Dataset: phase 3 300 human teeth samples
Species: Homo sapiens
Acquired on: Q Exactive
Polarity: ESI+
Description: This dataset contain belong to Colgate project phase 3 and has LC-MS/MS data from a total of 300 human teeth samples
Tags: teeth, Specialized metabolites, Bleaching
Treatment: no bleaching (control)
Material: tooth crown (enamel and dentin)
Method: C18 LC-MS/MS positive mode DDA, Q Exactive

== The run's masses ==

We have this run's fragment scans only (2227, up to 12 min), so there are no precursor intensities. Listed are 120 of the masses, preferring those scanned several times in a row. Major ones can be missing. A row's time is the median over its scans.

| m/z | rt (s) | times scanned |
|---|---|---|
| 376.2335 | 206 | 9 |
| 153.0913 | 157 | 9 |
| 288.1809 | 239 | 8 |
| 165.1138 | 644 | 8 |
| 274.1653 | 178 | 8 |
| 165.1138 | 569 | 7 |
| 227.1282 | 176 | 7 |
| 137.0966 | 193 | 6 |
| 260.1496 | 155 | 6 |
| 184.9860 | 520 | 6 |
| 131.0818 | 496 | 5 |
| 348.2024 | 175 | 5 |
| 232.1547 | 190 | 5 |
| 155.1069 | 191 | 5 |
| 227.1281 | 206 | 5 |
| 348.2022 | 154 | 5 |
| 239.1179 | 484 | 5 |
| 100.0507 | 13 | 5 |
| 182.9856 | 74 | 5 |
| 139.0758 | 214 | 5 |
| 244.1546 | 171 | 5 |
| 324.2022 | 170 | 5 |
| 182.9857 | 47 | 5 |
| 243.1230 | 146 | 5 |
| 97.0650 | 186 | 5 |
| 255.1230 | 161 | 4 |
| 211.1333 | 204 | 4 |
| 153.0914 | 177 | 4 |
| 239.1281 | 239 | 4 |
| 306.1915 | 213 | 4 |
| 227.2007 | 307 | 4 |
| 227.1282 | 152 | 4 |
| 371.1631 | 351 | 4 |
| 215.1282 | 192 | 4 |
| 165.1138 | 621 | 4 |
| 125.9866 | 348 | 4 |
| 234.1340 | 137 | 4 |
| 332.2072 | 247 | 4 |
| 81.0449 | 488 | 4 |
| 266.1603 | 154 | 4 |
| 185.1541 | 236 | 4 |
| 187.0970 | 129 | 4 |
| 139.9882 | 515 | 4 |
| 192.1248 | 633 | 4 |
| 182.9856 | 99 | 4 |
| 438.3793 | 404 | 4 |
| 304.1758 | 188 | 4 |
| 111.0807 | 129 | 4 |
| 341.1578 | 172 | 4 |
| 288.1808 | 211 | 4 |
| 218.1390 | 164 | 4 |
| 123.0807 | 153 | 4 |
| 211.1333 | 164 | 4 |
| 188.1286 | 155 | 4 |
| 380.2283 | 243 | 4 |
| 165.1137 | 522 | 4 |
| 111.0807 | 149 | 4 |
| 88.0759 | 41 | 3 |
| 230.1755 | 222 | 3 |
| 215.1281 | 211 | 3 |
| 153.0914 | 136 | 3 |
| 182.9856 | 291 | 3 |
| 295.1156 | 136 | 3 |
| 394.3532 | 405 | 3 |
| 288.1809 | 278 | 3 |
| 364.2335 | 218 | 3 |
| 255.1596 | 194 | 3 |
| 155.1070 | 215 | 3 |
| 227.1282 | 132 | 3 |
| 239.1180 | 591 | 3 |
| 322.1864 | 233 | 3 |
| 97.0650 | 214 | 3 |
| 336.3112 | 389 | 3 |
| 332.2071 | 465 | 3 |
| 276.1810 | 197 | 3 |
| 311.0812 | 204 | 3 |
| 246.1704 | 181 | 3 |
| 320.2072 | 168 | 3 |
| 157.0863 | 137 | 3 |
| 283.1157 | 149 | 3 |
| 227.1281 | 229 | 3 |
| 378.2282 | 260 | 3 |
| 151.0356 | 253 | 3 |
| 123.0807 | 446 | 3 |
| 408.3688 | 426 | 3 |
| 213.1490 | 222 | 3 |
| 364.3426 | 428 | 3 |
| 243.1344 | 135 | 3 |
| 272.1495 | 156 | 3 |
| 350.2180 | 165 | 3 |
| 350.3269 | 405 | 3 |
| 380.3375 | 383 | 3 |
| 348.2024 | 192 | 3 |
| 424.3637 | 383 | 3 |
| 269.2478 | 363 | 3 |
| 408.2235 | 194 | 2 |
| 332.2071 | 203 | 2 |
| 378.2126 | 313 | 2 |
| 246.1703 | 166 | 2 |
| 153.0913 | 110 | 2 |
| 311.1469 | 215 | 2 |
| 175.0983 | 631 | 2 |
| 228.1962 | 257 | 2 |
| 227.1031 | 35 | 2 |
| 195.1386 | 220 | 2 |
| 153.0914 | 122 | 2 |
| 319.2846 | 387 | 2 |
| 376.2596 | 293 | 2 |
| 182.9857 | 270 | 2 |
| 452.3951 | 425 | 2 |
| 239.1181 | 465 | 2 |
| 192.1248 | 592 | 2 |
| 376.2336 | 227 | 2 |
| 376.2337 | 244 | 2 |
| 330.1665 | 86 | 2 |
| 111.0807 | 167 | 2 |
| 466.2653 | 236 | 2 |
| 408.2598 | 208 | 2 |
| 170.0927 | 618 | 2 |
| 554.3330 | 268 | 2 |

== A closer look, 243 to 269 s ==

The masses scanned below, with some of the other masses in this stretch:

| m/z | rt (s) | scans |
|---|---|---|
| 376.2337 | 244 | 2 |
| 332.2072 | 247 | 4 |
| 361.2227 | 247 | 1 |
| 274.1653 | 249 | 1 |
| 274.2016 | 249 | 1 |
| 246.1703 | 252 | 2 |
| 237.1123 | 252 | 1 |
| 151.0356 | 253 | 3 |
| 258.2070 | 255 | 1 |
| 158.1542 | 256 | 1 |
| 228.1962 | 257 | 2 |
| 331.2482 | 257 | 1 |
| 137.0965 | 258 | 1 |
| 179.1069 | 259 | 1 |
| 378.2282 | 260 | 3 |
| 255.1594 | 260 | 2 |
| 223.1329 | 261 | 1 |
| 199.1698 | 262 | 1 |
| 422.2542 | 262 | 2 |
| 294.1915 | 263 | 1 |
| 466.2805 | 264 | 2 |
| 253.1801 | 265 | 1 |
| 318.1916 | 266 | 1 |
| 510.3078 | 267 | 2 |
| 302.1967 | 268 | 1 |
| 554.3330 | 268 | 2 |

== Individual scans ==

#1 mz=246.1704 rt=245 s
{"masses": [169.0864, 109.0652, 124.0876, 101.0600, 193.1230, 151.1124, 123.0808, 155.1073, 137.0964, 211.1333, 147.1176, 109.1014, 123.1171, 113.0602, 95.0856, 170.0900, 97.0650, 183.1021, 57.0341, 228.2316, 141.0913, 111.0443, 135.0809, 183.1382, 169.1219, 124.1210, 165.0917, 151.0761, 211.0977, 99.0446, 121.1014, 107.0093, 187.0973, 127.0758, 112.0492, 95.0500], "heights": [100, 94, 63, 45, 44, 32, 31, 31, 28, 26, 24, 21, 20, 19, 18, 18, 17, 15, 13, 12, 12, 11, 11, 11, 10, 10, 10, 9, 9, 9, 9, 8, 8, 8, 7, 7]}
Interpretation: Likely formula C12H20O4 ([M+NH4]+, ion C12H24NO4+). Estimated probability 0.95.
Annotated peaks: 211.1333: C12H19O3+ (H2O + NH3 lost); 193.1230: C12H17O2+ (2 H2O + NH3 lost); 187.0973: C9H15O4+ (C3H9N lost); 183.1382: C11H19O2+ (CH5NO2 lost); 183.1021: C10H15O3+; 169.1219: C10H17O2+ (C2H7NO2 lost); 169.0864: C9H13O3+; 165.0917: C10H13O2+; 155.1073: C9H15O2+ (C3H9NO2 lost); 151.1124: C10H15O+; 151.0761: C9H11O2+; 147.1176: C11H15+; 141.0913: C8H13O2+; 137.0964: C9H13O+; 135.0809: C9H11O+; 127.0758: C7H11O2+; 123.1171: C9H15+; 121.1014: C9H13+; 113.0602: C6H9O2+; 111.0443: C6H7O2+; 109.1014: C8H13+; 109.0652: C7H9O+; 101.0600: C5H9O2+; 99.0446: C5H7O2+; 97.0650: C6H9O+; 95.0856: C7H11+; 95.0500: C6H7O+; 57.0341: C3H5O+

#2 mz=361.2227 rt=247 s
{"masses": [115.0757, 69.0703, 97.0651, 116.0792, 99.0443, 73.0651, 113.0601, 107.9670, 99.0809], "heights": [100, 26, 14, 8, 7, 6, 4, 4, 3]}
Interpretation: Likely formula C18H32O7 ([M+H]+, ion C18H33O7+). Estimated probability 0.93.
Possible structures for C18H32O7 [M+H]+ (probability): 0.16 6-[6-(6-hydroxyhexanoyloxy)hexanoyloxy]hexanoic acid, O=C(O)CCCCCOC(=O)CCCCCOC(=O)CCCCCO; 0.05 CCCC(O)CC(=O)OC(CCC)CC(=O)OC(CCC)CC(=O)O (in silico); 0.79 none of these
Annotated peaks: 115.0757: C6H11O2+; 113.0601: C6H9O2+; 99.0443: C5H7O2+; 97.0651: C6H9O+; 73.0651: C4H9O+; 69.0703: C5H9+

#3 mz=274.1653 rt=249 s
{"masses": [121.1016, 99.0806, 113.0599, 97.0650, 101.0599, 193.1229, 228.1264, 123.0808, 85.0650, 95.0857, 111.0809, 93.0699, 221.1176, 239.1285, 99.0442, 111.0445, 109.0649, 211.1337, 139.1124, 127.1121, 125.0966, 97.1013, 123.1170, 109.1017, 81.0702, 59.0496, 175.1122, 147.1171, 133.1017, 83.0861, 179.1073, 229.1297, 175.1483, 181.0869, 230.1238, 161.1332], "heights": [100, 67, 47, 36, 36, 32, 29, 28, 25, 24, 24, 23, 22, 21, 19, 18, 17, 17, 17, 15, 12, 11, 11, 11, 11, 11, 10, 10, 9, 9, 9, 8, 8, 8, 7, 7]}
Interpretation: Likely formula C13H20O5 ([M+NH4]+, ion C13H24NO5+). Estimated probability 0.99.
Annotated peaks: 239.1285: C13H19O4+ (H2O + NH3 lost); 221.1176: C13H17O3+ (2 H2O + NH3 lost); 211.1337: C12H19O3+ (CH5NO2 lost); 193.1229: C12H17O2+; 181.0869: C10H13O3+; 179.1073: C11H15O2+; 175.1122: C12H15O+; 161.1332: C12H17+; 147.1171: C11H15+; 139.1124: C9H15O+; 133.1017: C10H13+; 127.1121: C8H15O+; 125.0966: C8H13O+; 123.1170: C9H15+; 121.1016: C9H13+; 113.0599: C6H9O2+; 111.0809: C7H11O+; 111.0445: C6H7O2+; 109.1017: C8H13+; 109.0649: C7H9O+; 101.0599: C5H9O2+; 99.0806: C6H11O+; 99.0442: C5H7O2+; 97.1013: C7H13+; 97.0650: C6H9O+; 95.0857: C7H11+; 93.0699: C7H9+; 85.0650: C5H9O+; 83.0861: C6H11+; 81.0702: C6H9+; 59.0496: C3H7O+

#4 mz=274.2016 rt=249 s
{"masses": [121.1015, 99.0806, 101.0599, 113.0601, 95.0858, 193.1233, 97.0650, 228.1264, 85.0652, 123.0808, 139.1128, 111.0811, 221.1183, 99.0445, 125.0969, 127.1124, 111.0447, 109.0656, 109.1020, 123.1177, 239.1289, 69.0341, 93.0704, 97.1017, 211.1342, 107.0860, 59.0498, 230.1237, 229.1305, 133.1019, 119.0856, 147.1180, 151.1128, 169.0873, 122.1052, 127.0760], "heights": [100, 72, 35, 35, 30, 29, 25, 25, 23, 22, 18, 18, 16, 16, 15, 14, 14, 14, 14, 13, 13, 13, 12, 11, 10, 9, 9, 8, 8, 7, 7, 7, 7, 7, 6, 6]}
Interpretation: Likely formula C14H24O4 ([M+NH4]+, ion C14H28NO4+). Estimated probability 0.90.
Annotated peaks: 211.1342: C12H19O3+; 193.1233: C12H17O2+; 147.1180: C11H15+; 139.1128: C9H15O+; 133.1019: C10H13+; 127.1124: C8H15O+; 127.0760: C7H11O2+; 125.0969: C8H13O+; 123.1177: C9H15+; 121.1015: C9H13+; 119.0856: C9H11+; 113.0601: C6H9O2+; 111.0811: C7H11O+; 111.0447: C6H7O2+; 109.1020: C8H13+; 109.0656: C7H9O+; 107.0860: C8H11+; 101.0599: C5H9O2+; 99.0806: C6H11O+; 99.0445: C5H7O2+; 97.1017: C7H13+; 97.0650: C6H9O+; 95.0858: C7H11+; 93.0704: C7H9+; 85.0652: C5H9O+; 69.0341: C4H5O+; 59.0498: C3H7O+

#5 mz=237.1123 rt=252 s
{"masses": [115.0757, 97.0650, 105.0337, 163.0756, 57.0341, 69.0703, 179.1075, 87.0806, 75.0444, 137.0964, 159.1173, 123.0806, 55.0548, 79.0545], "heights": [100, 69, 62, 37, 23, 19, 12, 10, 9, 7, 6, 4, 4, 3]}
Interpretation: Likely formula C13H16O4 ([M+H]+, ion C13H17O4+). Estimated probability 0.93.
Annotated peaks: 179.1075: C11H15O2+ (C2H2O2 lost); 163.0756: C10H11O2+ (C3H6O2 lost); 159.1173: C12H15+ (CH2O4 lost); 137.0964: C9H13O+; 115.0757: C6H11O2+; 105.0337: C7H5O+; 97.0650: C6H9O+; 87.0806: C5H11O+; 75.0444: C3H7O2+; 69.0703: C5H9+; 57.0341: C3H5O+

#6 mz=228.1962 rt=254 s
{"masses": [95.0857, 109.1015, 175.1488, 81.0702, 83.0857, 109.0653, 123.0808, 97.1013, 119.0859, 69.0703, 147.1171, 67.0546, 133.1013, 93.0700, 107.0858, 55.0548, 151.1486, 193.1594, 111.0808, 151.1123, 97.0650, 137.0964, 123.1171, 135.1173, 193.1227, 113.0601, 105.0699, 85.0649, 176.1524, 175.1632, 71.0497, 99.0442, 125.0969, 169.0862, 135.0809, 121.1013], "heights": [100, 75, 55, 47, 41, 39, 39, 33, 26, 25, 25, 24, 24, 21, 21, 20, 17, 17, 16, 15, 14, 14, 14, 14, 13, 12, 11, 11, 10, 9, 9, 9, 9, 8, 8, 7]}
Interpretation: Composition C13H26NO2+; not identified further. Estimated probability 1.00.
Annotated peaks: 193.1594: C13H21O+ (H2O + NH3 lost); 175.1488: C13H19+ (2 H2O + NH3 lost); 151.1486: C11H19+ (C2H7NO2 lost); 151.1123: C10H15O+; 147.1171: C11H15+; 135.1173: C10H15+; 133.1013: C10H13+; 125.0969: C8H13O+; 123.1171: C9H15+; 121.1013: C9H13+; 119.0859: C9H11+; 113.0601: C6H9O2+; 111.0808: C7H11O+; 109.1015: C8H13+; 109.0653: C7H9O+; 107.0858: C8H11+; 105.0699: C8H9+; 99.0442: C5H7O2+; 97.1013: C7H13+; 97.0650: C6H9O+; 95.0857: C7H11+; 93.0700: C7H9+; 85.0649: C5H9O+; 83.0857: C6H11+; 81.0702: C6H9+; 71.0497: C4H7O+; 69.0703: C5H9+; 67.0546: C5H7+; 55.0548: C4H7+

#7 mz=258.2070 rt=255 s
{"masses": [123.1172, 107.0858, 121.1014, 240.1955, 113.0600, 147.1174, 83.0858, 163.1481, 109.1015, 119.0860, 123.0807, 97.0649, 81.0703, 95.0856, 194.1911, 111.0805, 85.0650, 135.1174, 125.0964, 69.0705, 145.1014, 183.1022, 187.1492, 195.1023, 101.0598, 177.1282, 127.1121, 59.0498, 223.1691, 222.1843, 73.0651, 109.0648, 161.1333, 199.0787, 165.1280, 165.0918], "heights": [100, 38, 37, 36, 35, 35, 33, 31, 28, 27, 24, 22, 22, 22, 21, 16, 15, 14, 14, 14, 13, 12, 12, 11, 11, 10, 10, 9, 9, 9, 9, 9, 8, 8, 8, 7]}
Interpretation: Composition C14H28NO3+; not identified further. Estimated probability 1.00.
Annotated peaks: 240.1955: C14H26NO2+ (H2O lost); 223.1691: C14H23O2+ (H2O + NH3 lost); 194.1911: C13H24N+ (CH2O2 + H2O lost); 187.1492: C14H19+; 177.1282: C12H17O+; 165.1280: C11H17O+; 163.1481: C12H19+; 161.1333: C12H17+; 147.1174: C11H15+; 145.1014: C11H13+; 135.1174: C10H15+; 127.1121: C8H15O+; 125.0964: C8H13O+; 123.1172: C9H15+; 121.1014: C9H13+; 119.0860: C9H11+; 113.0600: C6H9O2+; 111.0805: C7H11O+; 109.1015: C8H13+; 109.0648: C7H9O+; 107.0858: C8H11+; 101.0598: C5H9O2+; 97.0649: C6H9O+; 95.0856: C7H11+; 85.0650: C5H9O+; 83.0858: C6H11+; 81.0703: C6H9+; 73.0651: C4H9O+; 69.0705: C5H9+; 59.0498: C3H7O+

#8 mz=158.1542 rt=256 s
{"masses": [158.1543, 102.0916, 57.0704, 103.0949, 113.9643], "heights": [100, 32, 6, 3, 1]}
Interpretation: Likely formula C9H19NO ([M+H]+, ion C9H20NO+). Estimated probability 0.98.
Annotated peaks: 158.1543: precursor; 102.0916: C5H12NO+ (C4H8 lost); 57.0704: C4H9+

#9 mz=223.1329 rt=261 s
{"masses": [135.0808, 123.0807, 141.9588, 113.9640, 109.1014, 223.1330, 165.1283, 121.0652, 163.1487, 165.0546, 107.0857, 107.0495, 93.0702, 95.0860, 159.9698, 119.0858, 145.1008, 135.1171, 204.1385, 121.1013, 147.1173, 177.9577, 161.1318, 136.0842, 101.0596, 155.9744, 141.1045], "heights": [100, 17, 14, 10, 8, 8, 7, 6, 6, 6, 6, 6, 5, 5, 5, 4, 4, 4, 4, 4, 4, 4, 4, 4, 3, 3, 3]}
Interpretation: Likely formula C13H18O3 ([M+H]+, ion C13H19O3+). Estimated probability 0.92.
Annotated peaks: 223.1330: precursor; 165.1283: C11H17O+ (C2H2O2 lost); 165.0546: C9H9O3+ (C4H10 lost); 145.1008: C11H13+ (C2H6O3 lost); 135.1171: C10H15+ (C3H4O3 lost); 135.0808: C9H11O+ (C4H8O2 lost); 121.0652: C8H9O+; 119.0858: C9H11+; 109.1014: C8H13+; 107.0857: C8H11+; 107.0495: C7H7O+; 95.0860: C7H11+; 93.0702: C7H9+

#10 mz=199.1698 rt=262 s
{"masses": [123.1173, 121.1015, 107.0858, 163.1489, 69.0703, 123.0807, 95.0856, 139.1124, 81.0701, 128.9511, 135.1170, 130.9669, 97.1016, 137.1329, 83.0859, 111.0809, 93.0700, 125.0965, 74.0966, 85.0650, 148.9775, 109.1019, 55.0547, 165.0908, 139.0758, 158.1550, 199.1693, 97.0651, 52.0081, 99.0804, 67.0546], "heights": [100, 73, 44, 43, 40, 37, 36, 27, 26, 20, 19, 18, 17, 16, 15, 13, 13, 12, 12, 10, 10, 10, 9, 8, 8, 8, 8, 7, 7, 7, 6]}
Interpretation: Likely formula C12H22O2 ([M+H]+, ion C12H23O2+). Estimated probability 1.00.
Annotated peaks: 199.1693: precursor; 163.1489: C12H19+ (2 H2O lost); 139.1124: C9H15O+ (C3H8O lost); 137.1329: C10H17+ (C2H6O2 lost); 135.1170: C10H15+; 125.0965: C8H13O+ (C4H10O lost); 123.1173: C9H15+ (C3H8O2 lost); 121.1015: C9H13+; 111.0809: C7H11O+ (C5H12O lost); 109.1019: C8H13+ (C4H10O2 lost); 107.0858: C8H11+; 99.0804: C6H11O+; 97.1016: C7H13+; 97.0651: C6H9O+; 95.0856: C7H11+; 93.0700: C7H9+; 85.0650: C5H9O+; 83.0859: C6H11+; 81.0701: C6H9+; 69.0703: C5H9+; 67.0546: C5H7+; 55.0547: C4H7+

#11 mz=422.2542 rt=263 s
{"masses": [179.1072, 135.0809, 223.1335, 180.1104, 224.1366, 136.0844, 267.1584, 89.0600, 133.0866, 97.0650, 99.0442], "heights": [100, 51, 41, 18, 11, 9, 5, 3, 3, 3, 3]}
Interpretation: Likely formula C23H32O6 ([M+NH4]+, ion C23H36NO6+). Estimated probability 0.97.
Possible structures for C23H32O6 [M+NH4]+ (probability): 0.18 CC(C)(c1ccc(OCCOCCO)cc1)c1ccc(OCCOCCO)cc1; 0.18 CC(C)(c1ccc(OCCO)cc1)c1ccc(OCCOCCOCCO)cc1 (in silico); 0.64 none of these
Annotated peaks: 223.1335: C13H19O3+; 179.1072: C11H15O2+; 135.0809: C9H11O+

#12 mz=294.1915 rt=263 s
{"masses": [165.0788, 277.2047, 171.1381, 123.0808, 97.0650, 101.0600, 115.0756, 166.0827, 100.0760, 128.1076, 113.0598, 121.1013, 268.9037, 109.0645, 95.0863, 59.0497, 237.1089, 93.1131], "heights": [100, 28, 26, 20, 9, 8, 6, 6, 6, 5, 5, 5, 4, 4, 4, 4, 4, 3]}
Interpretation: Ion formula probably C13H28NO6+. This spectrum alone may not be enough to confirm it. Much of the strong signal is not assigned to this ion.

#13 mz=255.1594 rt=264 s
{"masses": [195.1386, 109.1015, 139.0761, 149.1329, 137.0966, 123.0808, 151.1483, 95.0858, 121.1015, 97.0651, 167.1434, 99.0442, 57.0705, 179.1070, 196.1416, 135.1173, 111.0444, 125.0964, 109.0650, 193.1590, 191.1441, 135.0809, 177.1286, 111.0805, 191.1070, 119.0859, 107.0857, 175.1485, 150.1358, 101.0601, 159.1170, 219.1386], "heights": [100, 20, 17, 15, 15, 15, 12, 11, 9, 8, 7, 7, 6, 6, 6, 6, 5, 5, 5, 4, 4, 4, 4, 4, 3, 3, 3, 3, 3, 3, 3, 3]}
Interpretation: Composition C14H23O4+; not identified further. Estimated probability 0.99.
Annotated peaks: 195.1386: C12H19O2+ (C2H4O2 lost); 193.1590: C13H21O+ (CH2O3 lost); 191.1441: C13H19O+ (CH2O2 + H2O lost); 179.1070: C11H15O2+ (C3H8O2 lost); 177.1286: C12H17O+ (C2H6O3 lost); 167.1434: C11H19O+ (C3H4O3 lost); 151.1483: C11H19+; 149.1329: C11H17+; 139.0761: C8H11O2+; 137.0966: C9H13O+; 135.1173: C10H15+; 135.0809: C9H11O+; 125.0964: C8H13O+; 121.1015: C9H13+; 111.0444: C6H7O2+; 109.1015: C8H13+; 109.0650: C7H9O+; 99.0442: C5H7O2+; 97.0651: C6H9O+; 95.0858: C7H11+; 57.0705: C4H9+

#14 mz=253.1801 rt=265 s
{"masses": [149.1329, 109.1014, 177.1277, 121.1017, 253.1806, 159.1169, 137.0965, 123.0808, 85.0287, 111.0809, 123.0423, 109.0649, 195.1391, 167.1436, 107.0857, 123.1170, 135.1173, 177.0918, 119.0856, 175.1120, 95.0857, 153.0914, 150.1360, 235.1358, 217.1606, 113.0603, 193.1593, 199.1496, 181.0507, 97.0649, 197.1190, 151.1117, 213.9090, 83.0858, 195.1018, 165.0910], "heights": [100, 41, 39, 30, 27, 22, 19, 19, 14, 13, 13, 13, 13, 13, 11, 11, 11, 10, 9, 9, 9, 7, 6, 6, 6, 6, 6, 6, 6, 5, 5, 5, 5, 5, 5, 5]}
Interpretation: Likely formula C15H24O3 ([M+H]+, ion C15H25O3+). Estimated probability 0.87.
Annotated peaks: 253.1806: precursor; 199.1496: C15H19+ (3 H2O lost); 195.1391: C12H19O2+ (C3H6O lost); 195.1018: C11H15O3+ (C4H10 lost); 193.1593: C13H21O+ (C2H4O2 lost); 177.1277: C12H17O+ (C3H8O2 lost); 175.1120: C12H15O+; 167.1436: C11H19O+ (C4H6O2 lost); 165.0910: C10H13O2+ (C5H12O lost); 159.1169: C12H15+; 153.0914: C9H13O2+; 151.1117: C10H15O+; 149.1329: C11H17+; 137.0965: C9H13O+; 135.1173: C10H15+; 123.1170: C9H15+; 121.1017: C9H13+; 119.0856: C9H11+; 113.0603: C6H9O2+; 111.0809: C7H11O+; 109.1014: C8H13+; 109.0649: C7H9O+; 107.0857: C8H11+; 97.0649: C6H9O+; 95.0857: C7H11+; 85.0287: C4H5O2+; 83.0858: C6H11+

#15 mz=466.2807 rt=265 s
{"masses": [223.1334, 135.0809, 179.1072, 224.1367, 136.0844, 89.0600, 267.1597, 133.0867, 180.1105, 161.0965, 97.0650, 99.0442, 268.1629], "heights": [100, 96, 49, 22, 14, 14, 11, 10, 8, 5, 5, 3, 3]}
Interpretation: Likely formula C25H36O7 ([M+NH4]+, ion C25H40NO7+). Estimated probability 0.97.
Possible structures for C25H36O7 [M+NH4]+ (probability): 0.21 CC(C)(c1ccc(OCCOCCO)cc1)c1ccc(OCCOCCOCCO)cc1 (in silico); 0.79 none of these
Annotated peaks: 267.1597: C15H23O4+; 223.1334: C13H19O3+; 179.1072: C11H15O2+; 161.0965: C11H13O+; 135.0809: C9H11O+; 97.0650: C6H9O+

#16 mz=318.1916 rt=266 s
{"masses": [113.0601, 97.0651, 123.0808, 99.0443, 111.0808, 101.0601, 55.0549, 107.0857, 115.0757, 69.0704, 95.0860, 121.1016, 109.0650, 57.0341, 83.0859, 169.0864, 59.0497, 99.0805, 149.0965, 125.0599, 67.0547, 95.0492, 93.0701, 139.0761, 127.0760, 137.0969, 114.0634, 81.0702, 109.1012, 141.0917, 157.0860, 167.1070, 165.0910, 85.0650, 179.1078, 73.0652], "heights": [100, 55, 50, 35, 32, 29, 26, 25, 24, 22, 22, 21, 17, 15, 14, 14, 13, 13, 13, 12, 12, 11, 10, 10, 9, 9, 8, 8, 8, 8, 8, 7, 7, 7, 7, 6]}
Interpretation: Likely formula C15H24O6 ([M+NH4]+, ion C15H28NO6+). Estimated probability 0.84.
Annotated peaks: 169.0864: C9H13O3+; 167.1070: C10H15O2+; 165.0910: C10H13O2+; 157.0860: C8H13O3+; 149.0965: C10H13O+; 141.0917: C8H13O2+; 139.0761: C8H11O2+; 137.0969: C9H13O+; 127.0760: C7H11O2+; 125.0599: C7H9O2+; 121.1016: C9H13+; 115.0757: C6H11O2+; 113.0601: C6H9O2+; 111.0808: C7H11O+; 109.1012: C8H13+; 109.0650: C7H9O+; 107.0857: C8H11+; 101.0601: C5H9O2+; 99.0805: C6H11O+; 99.0443: C5H7O2+; 97.0651: C6H9O+; 95.0860: C7H11+; 95.0492: C6H7O+; 93.0701: C7H9+; 85.0650: C5H9O+; 83.0859: C6H11+; 81.0702: C6H9+; 73.0652: C4H9O+; 69.0704: C5H9+; 67.0547: C5H7+; 59.0497: C3H7O+; 57.0341: C3H5O+; 55.0549: C4H7+

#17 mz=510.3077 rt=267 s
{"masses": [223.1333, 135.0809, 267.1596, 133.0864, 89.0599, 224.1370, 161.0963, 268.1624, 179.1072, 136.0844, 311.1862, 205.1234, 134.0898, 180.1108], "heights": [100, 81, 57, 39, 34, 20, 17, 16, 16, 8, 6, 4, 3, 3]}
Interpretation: Likely formula C27H40O8 ([M+NH4]+, ion C27H44NO8+). Estimated probability 0.97.
Possible structures for C27H40O8 [M+NH4]+ (probability): 0.25 CC(C)(c1ccc(OCCOCCOCCO)cc1)c1ccc(OCCOCCOCCO)cc1; 0.08 CC(C)(c1ccc(OCCOCCO)cc1)c1ccc(OCCOCCOCCOCCO)cc1 (in silico); 0.04 CCC(c1ccc(OCCOCCOCCO)cc1)c1ccc(OCCOCCOCCO)cc1; 0.63 none of these
Annotated peaks: 311.1862: C17H27O5+; 267.1596: C15H23O4+; 223.1333: C13H19O3+; 179.1072: C11H15O2+; 161.0963: C11H13O+; 135.0809: C9H11O+

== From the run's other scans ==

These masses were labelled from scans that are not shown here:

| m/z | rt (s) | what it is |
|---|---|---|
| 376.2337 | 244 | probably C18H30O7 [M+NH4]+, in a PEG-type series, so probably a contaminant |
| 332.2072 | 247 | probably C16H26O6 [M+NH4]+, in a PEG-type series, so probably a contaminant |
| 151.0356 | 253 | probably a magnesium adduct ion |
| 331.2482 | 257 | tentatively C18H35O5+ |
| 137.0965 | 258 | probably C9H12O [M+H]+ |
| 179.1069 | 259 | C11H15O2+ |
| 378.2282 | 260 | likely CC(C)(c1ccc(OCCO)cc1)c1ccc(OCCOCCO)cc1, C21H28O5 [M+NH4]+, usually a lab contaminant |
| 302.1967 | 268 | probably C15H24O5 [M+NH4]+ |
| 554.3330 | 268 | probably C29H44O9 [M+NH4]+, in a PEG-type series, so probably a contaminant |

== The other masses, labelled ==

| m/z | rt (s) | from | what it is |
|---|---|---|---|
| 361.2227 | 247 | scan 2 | probably C18H32O7 [M+H]+ |
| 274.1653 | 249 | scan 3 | probably C13H20O5 [M+NH4]+ |
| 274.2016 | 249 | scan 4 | probably C14H24O4 [M+NH4]+ |
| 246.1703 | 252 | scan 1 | probably C12H20O4 [M+NH4]+ |
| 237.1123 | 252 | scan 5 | probably C13H16O4 [M+H]+ |
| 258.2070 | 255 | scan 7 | C14H28NO3+ |
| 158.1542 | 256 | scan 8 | probably C9H19NO [M+H]+ |
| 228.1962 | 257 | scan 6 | C13H26NO2+ |
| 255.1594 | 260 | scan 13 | C14H23O4+ |
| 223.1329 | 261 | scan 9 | probably C13H18O3 [M+H]+ |
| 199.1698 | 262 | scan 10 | probably C12H22O2 [M+H]+ |
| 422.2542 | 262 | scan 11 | probably C23H32O6 [M+NH4]+, in a PEG-type series, so probably a contaminant |
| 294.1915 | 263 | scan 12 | tentatively C13H28NO6+ (the spectrum may be mixed) |
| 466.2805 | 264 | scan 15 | probably C25H36O7 [M+NH4]+, in a PEG-type series, so probably a contaminant |
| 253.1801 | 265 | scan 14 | probably C15H24O3 [M+H]+ |
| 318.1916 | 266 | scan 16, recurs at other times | probably C15H24O6 [M+NH4]+ (perhaps background, or a peak's tail) |
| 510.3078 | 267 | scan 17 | probably C27H40O8 [M+NH4]+, in a PEG-type series, so probably a contaminant |